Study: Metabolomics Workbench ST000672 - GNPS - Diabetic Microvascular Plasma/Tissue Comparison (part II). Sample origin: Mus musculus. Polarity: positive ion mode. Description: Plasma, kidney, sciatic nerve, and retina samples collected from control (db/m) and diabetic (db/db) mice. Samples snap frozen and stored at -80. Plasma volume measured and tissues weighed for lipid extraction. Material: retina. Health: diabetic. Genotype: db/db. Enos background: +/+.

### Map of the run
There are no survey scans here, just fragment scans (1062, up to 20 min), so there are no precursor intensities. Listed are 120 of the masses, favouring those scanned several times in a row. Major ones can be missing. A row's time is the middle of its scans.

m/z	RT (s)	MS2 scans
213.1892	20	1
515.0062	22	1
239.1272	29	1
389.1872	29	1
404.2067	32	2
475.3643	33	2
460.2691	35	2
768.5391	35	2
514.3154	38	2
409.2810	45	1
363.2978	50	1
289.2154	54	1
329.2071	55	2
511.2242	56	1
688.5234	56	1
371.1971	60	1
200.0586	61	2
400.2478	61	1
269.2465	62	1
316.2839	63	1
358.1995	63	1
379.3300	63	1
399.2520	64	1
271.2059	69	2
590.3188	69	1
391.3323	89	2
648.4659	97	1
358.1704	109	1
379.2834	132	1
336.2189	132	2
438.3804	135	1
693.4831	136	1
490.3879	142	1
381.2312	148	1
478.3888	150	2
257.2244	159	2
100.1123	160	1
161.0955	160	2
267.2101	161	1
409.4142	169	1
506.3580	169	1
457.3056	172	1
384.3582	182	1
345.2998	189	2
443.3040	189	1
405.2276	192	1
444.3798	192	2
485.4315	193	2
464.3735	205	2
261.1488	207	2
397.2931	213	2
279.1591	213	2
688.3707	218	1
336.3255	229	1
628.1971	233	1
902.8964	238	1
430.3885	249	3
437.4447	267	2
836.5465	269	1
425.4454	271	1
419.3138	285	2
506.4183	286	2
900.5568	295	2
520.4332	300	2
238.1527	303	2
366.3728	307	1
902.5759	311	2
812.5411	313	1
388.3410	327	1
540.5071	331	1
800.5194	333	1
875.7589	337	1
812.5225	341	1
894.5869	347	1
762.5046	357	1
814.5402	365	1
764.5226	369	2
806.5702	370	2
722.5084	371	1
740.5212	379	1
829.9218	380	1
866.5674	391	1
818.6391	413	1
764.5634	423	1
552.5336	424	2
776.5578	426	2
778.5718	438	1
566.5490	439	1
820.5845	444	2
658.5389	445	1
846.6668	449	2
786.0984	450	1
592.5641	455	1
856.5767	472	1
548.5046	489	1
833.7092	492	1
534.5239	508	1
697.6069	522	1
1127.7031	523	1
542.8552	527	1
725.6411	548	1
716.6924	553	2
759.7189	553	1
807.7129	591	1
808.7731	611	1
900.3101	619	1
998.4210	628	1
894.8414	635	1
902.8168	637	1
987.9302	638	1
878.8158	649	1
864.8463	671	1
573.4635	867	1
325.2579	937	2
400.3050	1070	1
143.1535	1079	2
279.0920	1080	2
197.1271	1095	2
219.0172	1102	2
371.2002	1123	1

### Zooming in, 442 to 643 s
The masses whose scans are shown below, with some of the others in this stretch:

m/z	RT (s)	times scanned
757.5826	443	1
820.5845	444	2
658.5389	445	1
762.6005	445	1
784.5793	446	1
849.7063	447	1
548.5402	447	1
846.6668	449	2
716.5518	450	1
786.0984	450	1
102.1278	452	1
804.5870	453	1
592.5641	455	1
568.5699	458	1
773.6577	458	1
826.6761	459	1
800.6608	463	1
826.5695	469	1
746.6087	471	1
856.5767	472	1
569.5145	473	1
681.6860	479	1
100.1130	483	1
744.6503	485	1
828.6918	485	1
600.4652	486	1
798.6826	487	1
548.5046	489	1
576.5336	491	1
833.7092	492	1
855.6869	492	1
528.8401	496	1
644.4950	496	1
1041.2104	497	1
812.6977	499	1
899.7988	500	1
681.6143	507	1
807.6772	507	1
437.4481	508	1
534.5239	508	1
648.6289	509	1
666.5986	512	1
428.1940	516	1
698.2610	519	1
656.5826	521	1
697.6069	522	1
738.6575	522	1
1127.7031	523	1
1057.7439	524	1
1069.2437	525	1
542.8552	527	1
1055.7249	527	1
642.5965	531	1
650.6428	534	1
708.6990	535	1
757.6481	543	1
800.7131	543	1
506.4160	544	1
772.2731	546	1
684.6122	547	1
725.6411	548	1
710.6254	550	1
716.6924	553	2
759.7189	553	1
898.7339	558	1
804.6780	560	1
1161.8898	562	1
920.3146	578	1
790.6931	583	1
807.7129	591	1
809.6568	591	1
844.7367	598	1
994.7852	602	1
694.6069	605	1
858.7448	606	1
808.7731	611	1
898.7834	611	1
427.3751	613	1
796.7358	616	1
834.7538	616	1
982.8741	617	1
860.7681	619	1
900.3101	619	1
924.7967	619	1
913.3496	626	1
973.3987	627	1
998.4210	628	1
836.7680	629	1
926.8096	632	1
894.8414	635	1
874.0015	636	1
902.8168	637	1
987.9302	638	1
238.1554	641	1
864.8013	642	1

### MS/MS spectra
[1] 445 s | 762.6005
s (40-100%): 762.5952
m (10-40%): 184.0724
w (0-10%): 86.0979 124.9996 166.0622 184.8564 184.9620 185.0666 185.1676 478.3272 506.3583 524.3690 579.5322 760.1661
[M+H]+ of PC 34:0, C42H84NO8P (rule-based lipid annotation).
Assigned peaks: 762.5952 = C42H85NO8P+ (precursor) | 524.3690 = C26H55NO7P+ | 184.0724 = C5H15NO4P+ | 124.9996 = C2H6O4P+

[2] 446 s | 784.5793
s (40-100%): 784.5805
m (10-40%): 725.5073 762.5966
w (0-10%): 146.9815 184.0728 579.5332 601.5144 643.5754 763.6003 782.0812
Appears at about the same time as scan 1, and together they fit one molecule, C42H84NO8P, as [M+H]+ there and [M+Na]+ here. The ion is then C42H84NNaO8P+.
Assigned peaks: 784.5805 = C42H84NNaO8P+ (precursor) | 725.5073 = C39H75NaO8P+ (loss of C3H9N) | 146.9815 = C2H5NaO4P+

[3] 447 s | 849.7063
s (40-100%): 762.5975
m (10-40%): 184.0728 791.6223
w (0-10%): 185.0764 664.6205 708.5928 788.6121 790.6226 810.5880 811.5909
Ion formula C47H98N2O8P+; adduct and structure open. (p = 0.96).
Assigned peaks: 791.6223 = C43H88N2O8P+ (loss of C4H10) | 762.5975 = C42H85NO8P+ (loss of C5H13N) | 184.0728 = C5H15NO4P+

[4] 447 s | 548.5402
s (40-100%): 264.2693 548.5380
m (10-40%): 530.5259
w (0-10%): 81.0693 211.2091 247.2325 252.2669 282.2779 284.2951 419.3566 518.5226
Lipid: Cer 18:1;O2/18:0 (C36H71NO3, [M+H-H2O]+).
Assigned peaks: 548.5380 = C36H70NO2+ (precursor) | 530.5259 = C36H68NO+ (loss of H2O) | 284.2951 = C18H38NO+ | 282.2779 = C18H36NO+ | 264.2693 = C18H34N+ | 252.2669 = C17H34N+

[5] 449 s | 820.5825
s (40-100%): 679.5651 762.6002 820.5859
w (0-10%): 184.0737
Best ion formula, uncertain: C47H83NO8P+. (p = 0.88). Likely class: Glycerophospholipids.
Assigned peaks: 820.5859 = C47H83NO8P+ (precursor) | 679.5651 = C45H75O4+ | 184.0737 = C5H15NO4P+

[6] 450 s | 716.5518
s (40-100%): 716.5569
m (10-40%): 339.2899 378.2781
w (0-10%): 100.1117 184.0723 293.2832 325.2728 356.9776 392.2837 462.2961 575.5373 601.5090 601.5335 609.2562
The ion is best explained as C40H79NO7P+.
Assigned peaks: 716.5569 = C40H79NO7P+ (precursor) | 601.5335 = C36H74O4P+ | 575.5373 = C38H71O3+ | 462.2961 = C23H45NO6P+ | 339.2899 = C21H39O3+ | 325.2728 = C20H37O3+ | 293.2832 = C20H37O+ | 184.0723 = C5H15NO4P+ | 100.1117 = C6H14N+

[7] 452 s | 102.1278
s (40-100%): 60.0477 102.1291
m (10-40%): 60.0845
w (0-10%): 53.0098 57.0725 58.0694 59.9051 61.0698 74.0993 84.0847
Best ion formula, uncertain: C6H16N+.

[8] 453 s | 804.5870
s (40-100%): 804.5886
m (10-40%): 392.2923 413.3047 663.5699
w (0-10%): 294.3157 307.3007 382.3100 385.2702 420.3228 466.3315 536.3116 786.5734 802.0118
A weak lead: PE O-42:7, C47H82NO7P, [M+H]+. (p = 0.63).
Assigned peaks: 804.5886 = C47H83NO7P+ (precursor) | 536.3116 = C29H47NO6P+

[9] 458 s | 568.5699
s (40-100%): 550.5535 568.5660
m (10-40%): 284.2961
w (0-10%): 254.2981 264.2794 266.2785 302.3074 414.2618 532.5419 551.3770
Likely formula C36H73NO3 ([M+H]+, ion C36H74NO3+). (p = 0.99). Likely class: Sphingolipids.
Assigned peaks: 568.5660 = C36H74NO3+ (precursor) | 550.5535 = C36H72NO2+ (loss of H2O) | 532.5419 = C36H70NO+ (loss of 2 H2O) | 284.2961 = C18H38NO+

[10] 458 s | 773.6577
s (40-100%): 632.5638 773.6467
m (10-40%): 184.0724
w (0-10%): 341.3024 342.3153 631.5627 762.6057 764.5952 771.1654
[M+H]+ of SM 39:1;O2, C44H89N2O6P. (p = 0.95).
Assigned peaks: 773.6467 = C44H90N2O6P+ (precursor) | 184.0724 = C5H15NO4P+

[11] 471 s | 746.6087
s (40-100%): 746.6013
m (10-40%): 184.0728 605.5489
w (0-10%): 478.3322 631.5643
Probably PC O-34:1, C42H84NO7P, as [M+H]+. (p = 0.73).
Assigned peaks: 746.6013 = C42H85NO7P+ (precursor) | 605.5489 = C39H73O4+ | 184.0728 = C5H15NO4P+

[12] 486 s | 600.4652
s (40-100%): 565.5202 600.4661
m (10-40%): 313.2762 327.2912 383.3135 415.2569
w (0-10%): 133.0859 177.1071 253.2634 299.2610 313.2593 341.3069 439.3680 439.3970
Ion formula C30H66NO10+; adduct and structure open.

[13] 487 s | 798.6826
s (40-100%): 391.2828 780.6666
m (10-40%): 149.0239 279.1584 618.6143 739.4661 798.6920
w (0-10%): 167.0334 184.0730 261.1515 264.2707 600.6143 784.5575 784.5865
Likely formula C47H91NO8 ([M+H]+, ion C47H92NO8+). (p = 0.95).
Assigned peaks: 780.6666 = C47H90NO7+ (loss of H2O) | 618.6143 = C41H80NO2+ | 391.2828 = C24H39O4+ | 279.1584 = C16H23O4+ | 264.2707 = C18H34N+ | 167.0334 = C8H7O4+ | 149.0239 = C8H5O3+

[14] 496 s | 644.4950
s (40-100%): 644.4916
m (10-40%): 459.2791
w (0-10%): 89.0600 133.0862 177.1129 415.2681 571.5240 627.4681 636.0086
[M+NH4]+ of C32H66O11; a weak lead is CCCCCCCCCCCCOCCOCCOCCOCCOCCOCCOCCOCCOCCOCCO or something close to it. (p = 0.50). Likely class: Organooxygen compounds.
Assigned peaks: 644.4916 = C32H70NO11+ (precursor) | 627.4681 = C32H67O11+ (loss of NH3) | 459.2791 = C20H43O11+ | 177.1129 = C8H17O4+ | 133.0862 = C6H13O3+ | 89.0600 = C4H9O2+
Ranked candidates for C32H66O11 [M+NH4]+: CCCCCCCCCCCCOCCOCCOCCOCCOCCOCCOCCOCCOCCOCCO, p=18% | CCCCCCCCCCC(C)OCCOCCOCCOCCOCCOCCOCCOCCOCCOCCO (in silico), p=3% | other, p=79%

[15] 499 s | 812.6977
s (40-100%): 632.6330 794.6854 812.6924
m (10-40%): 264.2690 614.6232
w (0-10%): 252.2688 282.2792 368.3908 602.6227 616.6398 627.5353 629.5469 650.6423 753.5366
Ion formula C48H94NO8+; adduct and structure open. (p = 1.00). Likely class: Sphingolipids.
Assigned peaks: 812.6924 = C48H94NO8+ (precursor) | 794.6854 = C48H92NO7+ (loss of H2O) | 650.6423 = C42H84NO3+ | 632.6330 = C42H82NO2+ | 614.6232 = C42H80NO+ | 264.2690 = C18H34N+

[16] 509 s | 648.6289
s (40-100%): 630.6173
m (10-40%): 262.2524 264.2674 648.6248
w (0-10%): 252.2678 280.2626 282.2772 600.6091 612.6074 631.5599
Ion formula C42H82NO3+; adduct and structure open. (p = 1.00). Likely class: Sphingolipids.
Assigned peaks: 648.6248 = C42H82NO3+ (precursor) | 630.6173 = C42H80NO2+ (loss of H2O) | 612.6074 = C42H78NO+ (loss of 2 H2O) | 282.2772 = C18H36NO+ | 264.2674 = C18H34N+ | 262.2524 = C18H32N+

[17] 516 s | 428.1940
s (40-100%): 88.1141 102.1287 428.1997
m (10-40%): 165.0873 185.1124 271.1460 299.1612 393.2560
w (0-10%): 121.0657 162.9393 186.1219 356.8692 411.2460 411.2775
Small ions: 121.0657 C8H9O+, 102.1287 C6H16N+. Formula: undetermined. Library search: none.

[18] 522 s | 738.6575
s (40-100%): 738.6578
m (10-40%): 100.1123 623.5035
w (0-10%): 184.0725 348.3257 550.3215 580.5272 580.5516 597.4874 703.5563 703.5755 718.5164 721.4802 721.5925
Small ions: 100.1123 C6H14N+. Formula: undetermined. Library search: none.

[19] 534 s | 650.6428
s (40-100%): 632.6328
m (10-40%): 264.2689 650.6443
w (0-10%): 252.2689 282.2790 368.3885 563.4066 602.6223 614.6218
Lipid: Cer 18:1;O2/24:0 (C42H83NO3, [M+H]+).
Assigned peaks: 650.6443 = C42H84NO3+ (precursor) | 632.6328 = C42H82NO2+ (loss of H2O) | 614.6218 = C42H80NO+ (loss of 2 H2O) | 282.2790 = C18H36NO+ | 264.2689 = C18H34N+

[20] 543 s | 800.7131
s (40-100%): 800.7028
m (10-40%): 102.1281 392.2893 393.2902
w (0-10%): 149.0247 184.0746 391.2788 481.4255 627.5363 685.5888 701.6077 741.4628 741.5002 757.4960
Small ions: 102.1281 C6H16N+. Formula: undetermined. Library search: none.

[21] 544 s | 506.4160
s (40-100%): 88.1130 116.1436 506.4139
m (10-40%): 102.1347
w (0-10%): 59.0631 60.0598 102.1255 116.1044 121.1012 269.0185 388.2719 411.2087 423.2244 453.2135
Small ions: 116.1436 C7H18N+, 88.1130 C5H14N+. Tentative formulas, best first: C31H56NO4+ 0.11. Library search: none.

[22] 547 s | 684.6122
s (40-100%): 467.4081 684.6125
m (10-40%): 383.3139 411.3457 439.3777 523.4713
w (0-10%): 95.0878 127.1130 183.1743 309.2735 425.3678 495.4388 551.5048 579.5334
Level 3: TG 38:0 | C41H78O6 | [M+NH4]+.
Assigned peaks: 684.6125 = C41H82NO6+ (precursor) | 551.5048 = C35H67O4+ | 523.4713 = C33H63O4+ | 495.4388 = C31H59O4+ | 467.4081 = C29H55O4+ | 439.3777 = C27H51O4+ | 411.3457 = C25H47O4+ | 383.3139 = C23H43O4+

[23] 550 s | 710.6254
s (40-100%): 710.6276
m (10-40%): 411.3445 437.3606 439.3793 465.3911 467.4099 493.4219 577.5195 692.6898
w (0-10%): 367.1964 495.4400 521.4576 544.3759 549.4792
Ion formula C43H84NO6+; adduct and structure open. (p = 0.99). Likely class: Glycerolipids.
Assigned peaks: 710.6276 = C43H84NO6+ (precursor) | 577.5195 = C37H69O4+ | 549.4792 = C34H63NO4+• | 521.4576 = C33H61O4+ | 495.4400 = C31H59O4+ | 493.4219 = C31H57O4+ | 467.4099 = C29H55O4+ | 465.3911 = C29H53O4+ | 439.3793 = C27H51O4+ | 437.3606 = C27H49O4+ | 411.3445 = C25H47O4+

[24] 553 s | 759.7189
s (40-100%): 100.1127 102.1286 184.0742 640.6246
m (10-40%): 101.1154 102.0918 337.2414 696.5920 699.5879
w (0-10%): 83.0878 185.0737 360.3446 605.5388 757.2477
Small ions: 102.1286 C6H16N+, 100.1127 C6H14N+. Formula: undetermined. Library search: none.

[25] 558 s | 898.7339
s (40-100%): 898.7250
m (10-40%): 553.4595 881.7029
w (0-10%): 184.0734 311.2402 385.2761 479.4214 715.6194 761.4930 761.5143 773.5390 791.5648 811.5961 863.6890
Ion formula C59H96NO5+; adduct and structure open. (p = 0.99). Likely class: Glycerolipids.
Assigned peaks: 898.7250 = C59H96NO5+ (precursor) | 881.7029 = C59H93O5+ (loss of NH3) | 863.6890 = C59H91O4+ (loss of H2O + NH3) | 715.6194 = C46H83O5+ | 553.4595 = C37H61O3+ | 479.4214 = C34H55O+

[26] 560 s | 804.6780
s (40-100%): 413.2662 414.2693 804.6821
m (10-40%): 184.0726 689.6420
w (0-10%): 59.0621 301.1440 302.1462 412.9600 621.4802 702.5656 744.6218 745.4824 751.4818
Best ion formula, uncertain: C46H95NO7P+. A better scan would help confirm this. (p = 0.73).
Assigned peaks: 804.6821 = C46H95NO7P+ (precursor) | 744.6218 = C43H87NO6P+ (loss of C3H8O) | 689.6420 = C45H85O4+ | 184.0726 = C5H15NO4P+

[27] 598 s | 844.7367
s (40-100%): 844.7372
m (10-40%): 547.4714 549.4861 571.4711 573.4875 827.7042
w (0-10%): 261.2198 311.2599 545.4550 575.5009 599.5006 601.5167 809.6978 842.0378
Ion formula C53H98NO6+; adduct and structure open. (p = 1.00). Likely class: Glycerolipids.
Assigned peaks: 844.7372 = C53H98NO6+ (precursor) | 809.6978 = C53H93O5+ (loss of H2O + NH3) | 601.5167 = C39H69O4+ | 599.5006 = C39H67O4+ | 575.5009 = C37H67O4+ | 573.4875 = C37H65O4+ | 571.4711 = C37H63O4+ | 549.4861 = C35H65O4+ | 547.4714 = C35H63O4+ | 545.4550 = C35H61O4+ | 261.2198 = C18H29O+

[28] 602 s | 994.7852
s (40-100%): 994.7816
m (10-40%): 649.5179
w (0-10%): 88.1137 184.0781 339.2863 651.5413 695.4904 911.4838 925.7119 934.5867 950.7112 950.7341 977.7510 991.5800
Likely formula C65H100O6 ([M+NH4]+, ion C65H104NO6+). (p = 0.90). Likely class: Glycerolipids.
Assigned peaks: 994.7816 = C65H104NO6+ (precursor) | 649.5179 = C43H69O4+

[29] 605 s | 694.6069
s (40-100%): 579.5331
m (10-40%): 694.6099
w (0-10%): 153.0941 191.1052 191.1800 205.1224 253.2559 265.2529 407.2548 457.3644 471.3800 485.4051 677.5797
Tentative formulas, best first: C41H80N3O5+ 0.36; C46H80NO3+ 0.17. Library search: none.

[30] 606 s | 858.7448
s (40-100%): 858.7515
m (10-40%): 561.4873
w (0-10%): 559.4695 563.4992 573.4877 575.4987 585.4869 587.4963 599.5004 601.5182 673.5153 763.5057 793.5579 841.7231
Likely formula C54H96O6 ([M+NH4]+, ion C54H100NO6+). (p = 0.98).
Assigned peaks: 858.7515 = C54H100NO6+ (precursor) | 841.7231 = C54H97O6+ (loss of NH3) | 601.5182 = C39H69O4+ | 599.5004 = C39H67O4+ | 585.4869 = C38H65O4+ | 573.4877 = C37H65O4+ | 563.4992 = C36H67O4+ | 561.4873 = C36H65O4+ | 559.4695 = C36H63O4+

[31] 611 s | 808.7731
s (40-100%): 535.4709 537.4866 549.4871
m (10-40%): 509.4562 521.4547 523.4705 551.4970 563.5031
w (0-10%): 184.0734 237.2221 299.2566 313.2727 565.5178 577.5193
Formula: undetermined. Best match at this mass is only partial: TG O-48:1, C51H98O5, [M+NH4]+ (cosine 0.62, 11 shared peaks).

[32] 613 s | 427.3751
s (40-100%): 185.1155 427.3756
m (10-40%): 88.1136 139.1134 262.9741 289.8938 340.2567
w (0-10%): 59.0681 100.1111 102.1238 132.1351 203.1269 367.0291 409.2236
Best ion formula, uncertain: C26H51O4+.

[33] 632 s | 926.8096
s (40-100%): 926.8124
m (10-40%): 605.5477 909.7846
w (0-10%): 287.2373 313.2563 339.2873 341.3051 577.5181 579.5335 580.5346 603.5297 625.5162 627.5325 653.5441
Likely formula C59H104O6 ([M+NH4]+, ion C59H108NO6+). (p = 0.99). Likely class: Glycerolipids.
Assigned peaks: 926.8124 = C59H108NO6+ (precursor) | 909.7846 = C59H105O6+ (loss of NH3) | 627.5325 = C41H71O4+ | 625.5162 = C41H69O4+ | 605.5477 = C39H73O4+ | 579.5335 = C37H71O4+ | 577.5181 = C37H69O4+ | 341.3051 = C21H41O3+ | 339.2873 = C21H39O3+ | 287.2373 = C20H31O+

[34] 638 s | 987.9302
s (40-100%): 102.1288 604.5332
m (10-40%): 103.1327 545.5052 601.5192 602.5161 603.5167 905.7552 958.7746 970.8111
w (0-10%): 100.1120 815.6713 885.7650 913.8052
Small ions: 102.1288 C6H16N+, 100.1120 C6H14N+. Formula: undetermined. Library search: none.

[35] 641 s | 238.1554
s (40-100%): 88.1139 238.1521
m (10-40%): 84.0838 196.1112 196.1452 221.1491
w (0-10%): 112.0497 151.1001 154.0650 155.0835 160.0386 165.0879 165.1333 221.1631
Losses from the precursor: C2H2O to 196.1452. Small ions: 112.0497 C4H6N3O+. Formula: undetermined. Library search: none.

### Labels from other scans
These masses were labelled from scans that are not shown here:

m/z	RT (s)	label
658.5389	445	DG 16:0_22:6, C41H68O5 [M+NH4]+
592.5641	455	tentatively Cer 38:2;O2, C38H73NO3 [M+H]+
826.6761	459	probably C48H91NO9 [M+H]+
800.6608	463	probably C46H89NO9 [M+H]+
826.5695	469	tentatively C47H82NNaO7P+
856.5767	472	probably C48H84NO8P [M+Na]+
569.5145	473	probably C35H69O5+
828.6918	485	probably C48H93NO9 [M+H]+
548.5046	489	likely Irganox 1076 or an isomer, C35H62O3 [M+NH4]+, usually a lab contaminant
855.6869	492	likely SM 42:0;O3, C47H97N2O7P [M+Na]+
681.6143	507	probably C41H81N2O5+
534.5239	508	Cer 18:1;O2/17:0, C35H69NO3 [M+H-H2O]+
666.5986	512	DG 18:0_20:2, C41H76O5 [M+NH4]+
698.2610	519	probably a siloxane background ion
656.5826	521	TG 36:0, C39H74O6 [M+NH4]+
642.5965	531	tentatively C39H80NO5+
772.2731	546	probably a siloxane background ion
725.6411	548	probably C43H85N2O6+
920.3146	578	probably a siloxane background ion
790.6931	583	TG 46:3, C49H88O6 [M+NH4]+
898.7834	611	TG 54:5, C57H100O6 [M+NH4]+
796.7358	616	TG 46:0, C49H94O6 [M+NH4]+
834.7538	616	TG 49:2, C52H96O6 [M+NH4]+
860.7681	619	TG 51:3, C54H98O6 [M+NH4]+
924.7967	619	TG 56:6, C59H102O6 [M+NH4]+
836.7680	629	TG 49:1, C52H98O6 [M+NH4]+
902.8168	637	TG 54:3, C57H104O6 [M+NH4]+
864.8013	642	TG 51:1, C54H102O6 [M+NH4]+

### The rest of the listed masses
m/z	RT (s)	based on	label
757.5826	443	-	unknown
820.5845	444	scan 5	tentatively C47H83NO8P+
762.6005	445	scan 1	PC 34:0, C42H84NO8P [M+H]+
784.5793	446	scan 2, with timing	probably [M+Na]+ of the molecule that gives 762.6005 (PC 34:0)
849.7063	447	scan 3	C47H98N2O8P+
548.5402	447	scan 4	Cer 18:1;O2/18:0, C36H71NO3 [M+H-H2O]+
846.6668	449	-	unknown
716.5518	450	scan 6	C40H79NO7P+
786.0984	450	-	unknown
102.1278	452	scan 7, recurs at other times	tentatively C6H16N+ (perhaps background, or a peak's tail)
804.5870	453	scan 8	tentatively PE O-42:7, C47H82NO7P [M+H]+
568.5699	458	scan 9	probably C36H73NO3 [M+H]+
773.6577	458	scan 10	SM 39:1;O2, C44H89N2O6P [M+H]+
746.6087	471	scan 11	likely PC O-34:1, C42H84NO7P [M+H]+
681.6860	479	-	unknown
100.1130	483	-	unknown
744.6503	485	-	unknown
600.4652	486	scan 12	probably C30H66NO10+
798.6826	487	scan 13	probably C47H91NO8 [M+H]+
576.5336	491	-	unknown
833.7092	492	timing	probably [M+H]+ of the molecule that gives 855.6869 (likely SM 42:0;O3)
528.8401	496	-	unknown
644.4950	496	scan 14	tentatively CCCCCCCCCCCCOCCOCCOCCOCCOCCOCCOCCOCCOCCOCCO or an isomer, C32H66O11 [M+NH4]+, usually a lab contaminant
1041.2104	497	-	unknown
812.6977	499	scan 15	C48H94NO8+
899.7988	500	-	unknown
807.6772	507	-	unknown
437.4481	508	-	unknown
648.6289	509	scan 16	C42H82NO3+
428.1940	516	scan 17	unknown
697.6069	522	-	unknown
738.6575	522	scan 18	unknown
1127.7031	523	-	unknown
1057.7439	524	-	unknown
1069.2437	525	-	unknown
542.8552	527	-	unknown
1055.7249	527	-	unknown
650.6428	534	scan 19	Cer 18:1;O2/24:0, C42H83NO3 [M+H]+
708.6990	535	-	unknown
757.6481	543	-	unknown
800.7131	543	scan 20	unknown
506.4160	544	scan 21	unknown
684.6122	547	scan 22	TG 38:0, C41H78O6 [M+NH4]+
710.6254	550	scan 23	C43H84NO6+
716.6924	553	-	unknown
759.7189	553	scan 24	unknown
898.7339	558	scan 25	C59H96NO5+
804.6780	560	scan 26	tentatively C46H95NO7P+
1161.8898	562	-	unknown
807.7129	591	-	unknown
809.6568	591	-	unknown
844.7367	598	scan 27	C53H98NO6+
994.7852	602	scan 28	probably C65H100O6 [M+NH4]+
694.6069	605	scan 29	unknown
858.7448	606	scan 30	probably C54H96O6 [M+NH4]+
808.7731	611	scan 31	unknown
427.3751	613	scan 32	tentatively C26H51O4+
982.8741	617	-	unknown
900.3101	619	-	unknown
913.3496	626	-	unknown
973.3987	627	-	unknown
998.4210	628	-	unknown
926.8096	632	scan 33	probably C59H104O6 [M+NH4]+
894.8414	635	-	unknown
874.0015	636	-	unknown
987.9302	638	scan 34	unknown
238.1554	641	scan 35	unknown

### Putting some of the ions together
- At 445 s, 2 masses probably come from one molecule, PC 34:0 (C42H84NO8P): 762.6005 [M+H]+ and 784.5793 [M+Na]+.
- At 492 s, 2 masses probably come from one molecule, likely SM 42:0;O3 (C47H97N2O7P): 855.6869 [M+Na]+ and 833.7092 [M+H]+.